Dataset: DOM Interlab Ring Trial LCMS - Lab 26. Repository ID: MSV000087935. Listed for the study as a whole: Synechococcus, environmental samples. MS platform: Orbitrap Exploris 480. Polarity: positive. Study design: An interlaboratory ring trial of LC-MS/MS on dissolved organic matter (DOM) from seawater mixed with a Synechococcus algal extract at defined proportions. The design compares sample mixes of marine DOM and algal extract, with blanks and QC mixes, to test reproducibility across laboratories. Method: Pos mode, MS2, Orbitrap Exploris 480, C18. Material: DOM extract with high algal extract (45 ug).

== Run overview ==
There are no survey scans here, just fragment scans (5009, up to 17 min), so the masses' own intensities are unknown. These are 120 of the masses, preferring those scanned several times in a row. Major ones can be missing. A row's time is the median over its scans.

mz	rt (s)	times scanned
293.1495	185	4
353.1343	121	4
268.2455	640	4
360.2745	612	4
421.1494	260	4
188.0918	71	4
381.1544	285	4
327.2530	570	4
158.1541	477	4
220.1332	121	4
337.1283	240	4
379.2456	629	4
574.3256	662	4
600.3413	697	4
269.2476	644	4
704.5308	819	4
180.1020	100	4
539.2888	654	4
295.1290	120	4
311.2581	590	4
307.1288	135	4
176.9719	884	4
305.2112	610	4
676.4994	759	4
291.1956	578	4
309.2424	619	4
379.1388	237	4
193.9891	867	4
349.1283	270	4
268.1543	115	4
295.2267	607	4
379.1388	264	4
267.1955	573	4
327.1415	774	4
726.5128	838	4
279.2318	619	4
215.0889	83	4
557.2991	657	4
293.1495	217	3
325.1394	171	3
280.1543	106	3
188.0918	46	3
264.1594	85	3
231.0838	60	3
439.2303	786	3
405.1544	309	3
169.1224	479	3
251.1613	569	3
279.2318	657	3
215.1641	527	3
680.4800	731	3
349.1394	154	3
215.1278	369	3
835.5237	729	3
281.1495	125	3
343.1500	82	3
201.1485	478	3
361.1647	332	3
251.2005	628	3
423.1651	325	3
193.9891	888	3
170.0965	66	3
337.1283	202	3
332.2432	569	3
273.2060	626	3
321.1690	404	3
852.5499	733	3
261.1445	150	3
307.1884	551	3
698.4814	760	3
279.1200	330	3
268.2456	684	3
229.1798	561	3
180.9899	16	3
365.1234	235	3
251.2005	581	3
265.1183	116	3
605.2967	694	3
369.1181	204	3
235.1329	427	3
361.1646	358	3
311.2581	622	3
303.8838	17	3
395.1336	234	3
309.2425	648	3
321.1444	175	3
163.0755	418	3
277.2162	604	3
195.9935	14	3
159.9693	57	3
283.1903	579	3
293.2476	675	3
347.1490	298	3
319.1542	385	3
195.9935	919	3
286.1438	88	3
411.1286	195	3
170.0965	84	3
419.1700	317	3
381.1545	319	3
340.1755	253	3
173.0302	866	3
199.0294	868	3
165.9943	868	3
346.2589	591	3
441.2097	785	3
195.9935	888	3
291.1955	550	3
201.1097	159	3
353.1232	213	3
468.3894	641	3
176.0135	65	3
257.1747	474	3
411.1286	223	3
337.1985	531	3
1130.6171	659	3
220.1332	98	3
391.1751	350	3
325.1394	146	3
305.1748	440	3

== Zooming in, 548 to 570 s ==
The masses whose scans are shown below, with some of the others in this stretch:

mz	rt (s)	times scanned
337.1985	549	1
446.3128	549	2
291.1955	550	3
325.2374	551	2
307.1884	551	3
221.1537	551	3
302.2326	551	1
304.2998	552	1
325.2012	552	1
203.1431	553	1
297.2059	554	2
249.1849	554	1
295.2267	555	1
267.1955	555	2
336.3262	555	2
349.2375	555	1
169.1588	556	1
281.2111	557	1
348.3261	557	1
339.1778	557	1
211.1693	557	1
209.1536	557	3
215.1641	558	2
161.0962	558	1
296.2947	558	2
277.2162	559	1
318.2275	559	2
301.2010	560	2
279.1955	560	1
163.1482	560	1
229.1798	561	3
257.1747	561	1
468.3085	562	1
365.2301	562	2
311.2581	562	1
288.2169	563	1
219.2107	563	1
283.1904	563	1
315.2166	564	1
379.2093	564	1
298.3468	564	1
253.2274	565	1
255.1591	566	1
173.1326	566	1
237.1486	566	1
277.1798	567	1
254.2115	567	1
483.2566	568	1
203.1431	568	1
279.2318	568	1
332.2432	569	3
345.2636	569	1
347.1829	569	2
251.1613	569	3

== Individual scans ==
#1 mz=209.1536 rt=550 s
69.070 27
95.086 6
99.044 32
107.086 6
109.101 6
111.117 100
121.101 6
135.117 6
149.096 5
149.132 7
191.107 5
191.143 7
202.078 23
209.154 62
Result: Ion formula C13H21O2+; adduct and structure open.
Fragment ions: 69.070 C5H9+ loss of C8H12O2; 95.086 C7H11+ loss of C6H10O2; 99.044 C5H7O2+ loss of C8H14; 107.086 C8H11+ loss of C5H10O2; 109.101 C8H13+ loss of C5H8O2; 111.117 C8H15+ loss of C5H6O2; 135.117 C10H15+ loss of C3H6O2; 149.096 C10H13O+ loss of C3H8O; 149.132 C11H17+ loss of C2H4O2; 191.143 C13H19O+ loss of H2O; 209.154 precursor

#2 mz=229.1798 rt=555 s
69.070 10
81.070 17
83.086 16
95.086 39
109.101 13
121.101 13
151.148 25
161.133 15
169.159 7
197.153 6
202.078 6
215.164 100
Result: Ion C13H25O3+, likely [M+H]+ of C13H24O3; structure open. Class: Fatty Acyls.
Fragment ions: 69.070 C5H9+ loss of C8H16O3; 81.070 C6H9+ loss of C7H16O3; 83.086 C6H11+ loss of C7H14O3; 95.086 C7H11+ loss of C6H14O3; 109.101 C8H13+ loss of C5H12O3; 151.148 C11H19+ loss of C2H6O3; 161.133 C12H17+; 169.159 C11H21O+ loss of C2H4O2; 197.153 C12H21O2+ loss of CH4O; 215.164 C12H23O3+ loss of CH2

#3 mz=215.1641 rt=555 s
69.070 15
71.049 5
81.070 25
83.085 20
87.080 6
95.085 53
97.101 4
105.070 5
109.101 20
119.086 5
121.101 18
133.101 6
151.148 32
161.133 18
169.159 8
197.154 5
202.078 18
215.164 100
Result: Level 3: related to the [M+H-H2O]+ ion of Dodecanedioic acid, O=C(O)CCCCCCCCCCC(=O)O, with +H2 (+2.0157 Da). Ion formula C12H23O3+. The formula is firmer than the structure.
Fragment ions: 69.070 C5H9+ loss of C7H14O3; 71.049 C4H7O+ loss of C8H16O2; 81.070 C6H9+ loss of C6H14O3; 83.085 C6H11+ loss of C6H12O3; 87.080 C5H11O+ loss of C7H12O2; 95.085 C7H11+ loss of C5H12O3; 97.101 C7H13+ loss of C5H10O3; 105.070 C8H9+; 109.101 C8H13+ loss of C4H10O3; 119.086 C9H11+; 133.101 C10H13+; 151.148 C11H19+ loss of CH2O2 + H2O; 161.133 C12H17+ loss of 3 H2O; 169.159 C11H21O+ loss of CH2O2; 215.164 precursor

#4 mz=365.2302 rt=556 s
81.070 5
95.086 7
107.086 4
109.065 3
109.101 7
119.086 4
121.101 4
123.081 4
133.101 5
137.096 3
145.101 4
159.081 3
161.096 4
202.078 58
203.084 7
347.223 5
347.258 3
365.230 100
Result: Ion formula probably C19H34NaO5+.

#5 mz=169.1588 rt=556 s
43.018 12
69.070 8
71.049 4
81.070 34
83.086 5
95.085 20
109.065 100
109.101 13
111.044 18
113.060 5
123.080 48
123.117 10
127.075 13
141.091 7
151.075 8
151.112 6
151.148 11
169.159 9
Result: Ion C11H21O+, likely [M+H]+ of C11H20O; structure open.

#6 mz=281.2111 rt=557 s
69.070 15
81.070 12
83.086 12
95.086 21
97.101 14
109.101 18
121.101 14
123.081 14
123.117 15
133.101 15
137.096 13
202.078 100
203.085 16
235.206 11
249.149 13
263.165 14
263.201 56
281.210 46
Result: Ion formula probably C17H29O3+. The call may need more than this one scan.
Fragment ions: 69.070 C5H9+; 81.070 C6H9+; 83.086 C6H11+ loss of C11H18O3; 95.086 C7H11+ loss of C10H18O3; 97.101 C7H13+ loss of C10H16O3; 109.101 C8H13+ loss of C9H16O3; 123.117 C9H15+ loss of C8H14O3; 133.101 C10H13+ loss of C7H16O3; 137.096 C9H13O+ loss of C8H16O2; 235.206 C16H27O+ loss of CH2O2; 263.201 C17H27O2+ loss of H2O; 281.210 precursor

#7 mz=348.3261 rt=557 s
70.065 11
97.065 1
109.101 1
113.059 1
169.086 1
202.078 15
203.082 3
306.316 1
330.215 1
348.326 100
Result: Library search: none. No confident formula. Fragments with one fitting formula: 113.059 C6H9O2+, 109.101 C8H13+, 97.065 C6H9O+, 70.065 C4H8N+. Often a marker: 70.065 (proline immonium); isomers are possible.

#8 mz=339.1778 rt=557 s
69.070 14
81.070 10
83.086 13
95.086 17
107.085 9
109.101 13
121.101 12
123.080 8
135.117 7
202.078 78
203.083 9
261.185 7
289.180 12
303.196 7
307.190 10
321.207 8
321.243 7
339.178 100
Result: Ion formula probably C16H28NaO6+. This ion alone may not settle the call.

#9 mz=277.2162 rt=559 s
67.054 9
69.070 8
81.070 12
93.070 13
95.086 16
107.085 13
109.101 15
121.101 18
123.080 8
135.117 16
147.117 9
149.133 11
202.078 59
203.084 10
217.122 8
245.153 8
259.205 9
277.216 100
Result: Ion formula C18H29O2+; adduct and structure open.
Fragment ions: 67.054 C5H7+; 69.070 C5H9+; 81.070 C6H9+ loss of C12H20O2; 93.070 C7H9+ loss of C11H20O2; 95.086 C7H11+ loss of C11H18O2; 107.085 C8H11+ loss of C10H18O2; 109.101 C8H13+ loss of C10H16O2; 135.117 C10H15+ loss of C8H14O2; 147.117 C11H15+ loss of C7H14O2; 149.133 C11H17+ loss of C7H12O2; 259.205 C18H27O+ loss of H2O; 277.216 precursor

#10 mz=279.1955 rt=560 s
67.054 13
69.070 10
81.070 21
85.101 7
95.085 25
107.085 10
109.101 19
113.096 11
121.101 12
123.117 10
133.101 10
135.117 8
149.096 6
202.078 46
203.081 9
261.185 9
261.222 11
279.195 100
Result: Ion formula C17H27O3+; adduct and structure open.
Fragment ions: 67.054 C5H7+; 69.070 C5H9+; 81.070 C6H9+ loss of C11H18O3; 85.101 C6H13+ loss of C11H14O3; 95.085 C7H11+ loss of C10H16O3; 107.085 C8H11+ loss of C9H16O3; 109.101 C8H13+ loss of C9H14O3; 113.096 C7H13O+ loss of C10H14O2; 123.117 C9H15+ loss of C8H12O3; 133.101 C10H13+ loss of C7H14O3; 135.117 C10H15+ loss of C7H12O3; 149.096 C10H13O+ loss of C7H14O2; 261.185 C17H25O2+ loss of H2O; 279.195 precursor

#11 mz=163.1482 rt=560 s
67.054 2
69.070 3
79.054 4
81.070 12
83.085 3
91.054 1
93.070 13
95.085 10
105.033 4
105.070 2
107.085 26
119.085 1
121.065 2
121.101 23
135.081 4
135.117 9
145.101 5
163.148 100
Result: Ion formula C12H19+; adduct and structure open.
Fragment ions: 67.054 C5H7+ loss of C7H12; 69.070 C5H9+ loss of C7H10; 79.054 C6H7+ loss of C6H12; 81.070 C6H9+ loss of C6H10; 83.085 C6H11+ loss of C6H8; 91.054 C7H7+ loss of C5H12; 93.070 C7H9+ loss of C5H10; 95.085 C7H11+ loss of C5H8; 105.070 C8H9+ loss of C4H10; 107.085 C8H11+ loss of C4H8; 119.085 C9H11+ loss of C3H8; 135.117 C10H15+ loss of C2H4; 163.148 precursor

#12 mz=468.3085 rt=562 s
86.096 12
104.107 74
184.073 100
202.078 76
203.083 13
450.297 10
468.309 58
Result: lysophosphatidylcholine; LPC 14:0; C22H46NO7P; [M+H]+.
Fragment ions: 86.096 C5H12N+; 104.107 C5H14NO+; 184.073 C5H15NO4P+; 450.297 C22H45NO6P+ loss of H2O; 468.309 precursor

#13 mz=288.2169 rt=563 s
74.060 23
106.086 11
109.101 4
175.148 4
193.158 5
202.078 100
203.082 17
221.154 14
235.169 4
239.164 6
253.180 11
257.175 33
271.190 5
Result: Ion formula C15H30NO4+; adduct and structure open.

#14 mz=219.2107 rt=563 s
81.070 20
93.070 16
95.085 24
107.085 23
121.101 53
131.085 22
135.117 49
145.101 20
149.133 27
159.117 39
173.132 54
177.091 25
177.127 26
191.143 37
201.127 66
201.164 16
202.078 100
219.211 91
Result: Ion formula C16H27+; adduct and structure open. A better scan would help confirm this.

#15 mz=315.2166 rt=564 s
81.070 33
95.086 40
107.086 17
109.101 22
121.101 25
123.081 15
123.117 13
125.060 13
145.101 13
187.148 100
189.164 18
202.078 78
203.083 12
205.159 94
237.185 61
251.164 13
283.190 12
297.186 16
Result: Ion C17H31O5+, likely [M+H]+ of C17H30O5; structure open.
Fragment ions: 81.070 C6H9+; 95.086 C7H11+; 107.086 C8H11+; 109.101 C8H13+; 123.117 C9H15+ loss of C8H16O5; 125.060 C7H9O2+ loss of C10H22O3; 145.101 C11H13+; 187.148 C14H19+; 189.164 C14H21+; 205.159 C14H21O+; 237.185 C15H25O2+ loss of C2H6O3; 251.164 C15H23O3+; 283.190 C16H27O4+ loss of CH4O

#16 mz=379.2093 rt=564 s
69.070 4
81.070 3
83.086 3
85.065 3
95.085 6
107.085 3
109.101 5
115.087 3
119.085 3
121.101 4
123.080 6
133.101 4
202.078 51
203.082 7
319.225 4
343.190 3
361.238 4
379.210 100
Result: Ion formula probably C19H32NaO6+. This ion alone may not settle the call.

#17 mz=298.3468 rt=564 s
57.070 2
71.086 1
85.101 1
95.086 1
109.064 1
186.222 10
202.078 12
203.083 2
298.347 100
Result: Ion formula probably C20H44N+.
Fragment ions: 57.070 C4H9+; 71.086 C5H11+; 85.101 C6H13+; 186.222 C12H28N+ loss of C8H16; 298.347 precursor

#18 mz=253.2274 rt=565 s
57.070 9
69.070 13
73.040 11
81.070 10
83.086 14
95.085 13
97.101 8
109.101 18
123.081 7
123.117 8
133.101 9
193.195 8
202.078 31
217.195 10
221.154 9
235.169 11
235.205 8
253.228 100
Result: Ion formula C15H29N2O+; adduct and structure open. This ion alone may not settle the call.
Fragment ions: 57.070 C4H9+ loss of C11H20N2O; 69.070 C5H9+ loss of C10H20N2O; 73.040 C2H5N2O+ loss of C13H24; 81.070 C6H9+ loss of C9H20N2O; 83.086 C6H11+ loss of C9H18N2O; 95.085 C7H11+ loss of C8H18N2O; 97.101 C7H13+ loss of C8H16N2O; 109.101 C8H13+ loss of C7H16N2O; 123.117 C9H15+ loss of C6H14N2O; 133.101 C10H13+; 193.195 C14H25+ loss of CH4N2O; 253.228 precursor

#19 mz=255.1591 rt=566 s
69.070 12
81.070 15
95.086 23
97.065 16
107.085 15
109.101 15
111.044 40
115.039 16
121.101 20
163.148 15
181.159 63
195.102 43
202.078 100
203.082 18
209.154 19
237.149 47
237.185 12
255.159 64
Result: Ion C14H23O4+, likely [M+H]+ of C14H22O4; structure open.
Fragment ions: 69.070 C5H9+ loss of C9H14O4; 81.070 C6H9+ loss of C8H14O4; 95.086 C7H11+ loss of C7H12O4; 97.065 C6H9O+ loss of C8H14O3; 107.085 C8H11+ loss of C6H12O4; 109.101 C8H13+ loss of C6H10O4; 111.044 C6H7O2+ loss of C8H16O2; 115.039 C5H7O3+ loss of C9H16O; 163.148 C12H19+ loss of C2H4O4; 181.159 C12H21O+ loss of C2H2O3; 195.102 C11H15O3+ loss of C3H8O; 209.154 C13H21O2+ loss of CH2O2; 237.149 C14H21O3+ loss of H2O; 255.159 precursor

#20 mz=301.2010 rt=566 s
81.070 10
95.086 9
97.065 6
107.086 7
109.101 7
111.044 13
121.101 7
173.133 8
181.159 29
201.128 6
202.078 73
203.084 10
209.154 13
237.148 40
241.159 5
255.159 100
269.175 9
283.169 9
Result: Ion C16H29O5+, likely [M+H]+ of C16H28O5; structure open.
Fragment ions: 81.070 C6H9+; 95.086 C7H11+; 97.065 C6H9O+; 107.086 C8H11+ loss of C8H18O5; 109.101 C8H13+ loss of C8H16O5; 111.044 C6H7O2+ loss of C10H22O3; 173.133 C13H17+; 181.159 C12H21O+ loss of C4H8O4; 201.128 C14H17O+; 209.154 C13H21O2+ loss of C3H8O3; 237.148 C14H21O3+; 255.159 C14H23O4+ loss of C2H6O; 269.175 C15H25O4+ loss of CH4O

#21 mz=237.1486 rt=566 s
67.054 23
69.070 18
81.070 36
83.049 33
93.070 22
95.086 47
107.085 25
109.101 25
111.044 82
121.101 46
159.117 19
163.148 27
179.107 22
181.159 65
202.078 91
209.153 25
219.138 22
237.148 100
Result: Ion formula C14H21O3+; adduct and structure open. Possibly formed in the source.
Fragment ions: 67.054 C5H7+ loss of C9H14O3; 69.070 C5H9+ loss of C9H12O3; 81.070 C6H9+ loss of C8H12O3; 83.049 C5H7O+ loss of C9H14O2; 93.070 C7H9+ loss of C7H12O3; 95.086 C7H11+ loss of C7H10O3; 107.085 C8H11+ loss of C6H10O3; 109.101 C8H13+ loss of C6H8O3; 111.044 C6H7O2+ loss of C8H14O; 159.117 C12H15+ loss of C2H6O3; 163.148 C12H19+ loss of C2H2O3; 179.107 C11H15O2+ loss of C3H6O; 181.159 C12H21O+ loss of C2O2; 209.153 C13H21O2+ loss of CO; 219.138 C14H19O2+ loss of H2O; 237.148 precursor

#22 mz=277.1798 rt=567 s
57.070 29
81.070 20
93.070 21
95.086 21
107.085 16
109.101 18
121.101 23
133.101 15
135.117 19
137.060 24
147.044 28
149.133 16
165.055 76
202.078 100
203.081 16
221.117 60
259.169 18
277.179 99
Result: Ion formula C17H25O3+; adduct and structure open.
Fragment ions: 57.070 C4H9+; 81.070 C6H9+ loss of C11H16O3; 93.070 C7H9+ loss of C10H16O3; 95.086 C7H11+ loss of C10H14O3; 107.085 C8H11+ loss of C9H14O3; 109.101 C8H13+ loss of C9H12O3; 133.101 C10H13+ loss of C7H12O3; 135.117 C10H15+ loss of C7H10O3; 137.060 C8H9O2+ loss of C9H16O; 147.044 C9H7O2+ loss of C8H18O; 149.133 C11H17+ loss of C6H8O3; 165.055 C9H9O3+ loss of C8H16; 221.117 C13H17O3+ loss of C4H8; 259.169 C17H23O2+ loss of H2O; 277.179 precursor

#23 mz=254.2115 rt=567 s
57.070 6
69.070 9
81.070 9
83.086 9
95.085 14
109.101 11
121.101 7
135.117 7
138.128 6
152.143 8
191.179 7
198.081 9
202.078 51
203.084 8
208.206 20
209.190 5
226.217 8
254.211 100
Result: Ion formula C15H28NO2+; adduct and structure open.
Fragment ions: 57.070 C4H9+ loss of C11H19NO2; 69.070 C5H9+ loss of C10H19NO2; 81.070 C6H9+ loss of C9H19NO2; 83.086 C6H11+ loss of C9H17NO2; 95.085 C7H11+ loss of C8H17NO2; 109.101 C8H13+ loss of C7H15NO2; 135.117 C10H15+ loss of C5H13NO2; 138.128 C9H16N+ loss of C6H12O2; 152.143 C10H18N+ loss of C5H10O2; 191.179 C14H23+ loss of CH5NO2; 208.206 C14H26N+ loss of CH2O2; 209.190 C14H25O+ loss of CH3NO; 226.217 C14H28NO+ loss of CO; 254.211 precursor

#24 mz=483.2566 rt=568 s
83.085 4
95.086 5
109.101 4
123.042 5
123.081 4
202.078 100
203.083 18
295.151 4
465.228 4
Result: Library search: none. Tentative formulas, best first: C23H40NaO9+, score 0.29.

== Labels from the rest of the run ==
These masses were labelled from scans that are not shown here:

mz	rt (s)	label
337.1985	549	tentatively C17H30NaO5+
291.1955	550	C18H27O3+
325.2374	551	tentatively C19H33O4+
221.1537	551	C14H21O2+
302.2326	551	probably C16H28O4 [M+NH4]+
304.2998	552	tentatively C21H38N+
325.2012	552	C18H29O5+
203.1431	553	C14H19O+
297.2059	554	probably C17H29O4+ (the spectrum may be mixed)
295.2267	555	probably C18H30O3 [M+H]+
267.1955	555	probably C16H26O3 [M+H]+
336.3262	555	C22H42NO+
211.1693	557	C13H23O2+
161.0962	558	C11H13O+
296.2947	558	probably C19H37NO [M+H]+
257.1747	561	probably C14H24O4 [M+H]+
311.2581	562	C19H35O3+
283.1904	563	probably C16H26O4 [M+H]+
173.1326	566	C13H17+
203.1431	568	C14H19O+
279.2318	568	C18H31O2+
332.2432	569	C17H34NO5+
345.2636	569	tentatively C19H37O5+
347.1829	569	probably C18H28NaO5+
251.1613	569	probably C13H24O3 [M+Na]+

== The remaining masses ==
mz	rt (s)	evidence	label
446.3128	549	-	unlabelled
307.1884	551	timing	probably [M+Na]+ of the molecule that gives 302.2326 (C16H28O4)
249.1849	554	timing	probably [M+H-H2O]+ of the molecule that gives 267.1955 (C16H26O3)
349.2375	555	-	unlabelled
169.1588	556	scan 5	probably C11H20O [M+H]+
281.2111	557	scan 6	tentatively C17H29O3+
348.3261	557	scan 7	unlabelled
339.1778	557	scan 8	tentatively C16H28NaO6+
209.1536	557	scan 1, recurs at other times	C13H21O2+ (perhaps background, or a peak's tail)
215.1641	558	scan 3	C12H23O3+
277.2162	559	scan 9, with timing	probably [M+H-H2O]+ of the molecule that gives 295.2267 (C18H30O3)
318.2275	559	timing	probably [M+NH4]+ of the molecule that gives 301.2010 (C16H28O5)
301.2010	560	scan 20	probably C16H28O5 [M+H]+
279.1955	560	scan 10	C17H27O3+
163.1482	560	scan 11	C12H19+
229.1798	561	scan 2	probably C13H24O3 [M+H]+
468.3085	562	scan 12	LPC 14:0, C22H46NO7P [M+H]+
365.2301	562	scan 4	tentatively C19H34NaO5+
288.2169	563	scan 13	probably C15H30NO4+
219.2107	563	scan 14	probably C16H27+
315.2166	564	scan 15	probably C17H30O5 [M+H]+
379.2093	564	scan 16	tentatively C19H32NaO6+
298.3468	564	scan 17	tentatively C20H44N+
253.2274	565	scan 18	probably C15H29N2O+
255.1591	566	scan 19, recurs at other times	probably C14H22O4 [M+H]+ (perhaps background, or a peak's tail)
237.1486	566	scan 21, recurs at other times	C14H21O3+ (perhaps background, or a peak's tail)
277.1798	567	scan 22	C17H25O3+
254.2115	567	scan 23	C15H28NO2+
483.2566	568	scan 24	unlabelled

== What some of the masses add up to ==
- At 551 s, 2 masses probably come from one molecule, C16H28O4: 302.2326 [M+NH4]+ and 307.1884 [M+Na]+.
- At 555 s, 2 masses probably come from one molecule, C18H30O3: 295.2267 [M+H]+ and 277.2162 [M+H-H2O]+.
- At 555 s, 2 masses probably come from one molecule, C16H26O3: 267.1955 [M+H]+ and 249.1849 [M+H-H2O]+.
- At 560 s, 2 masses probably come from one molecule, C16H28O5: 301.2010 [M+H]+ and 318.2275 [M+NH4]+.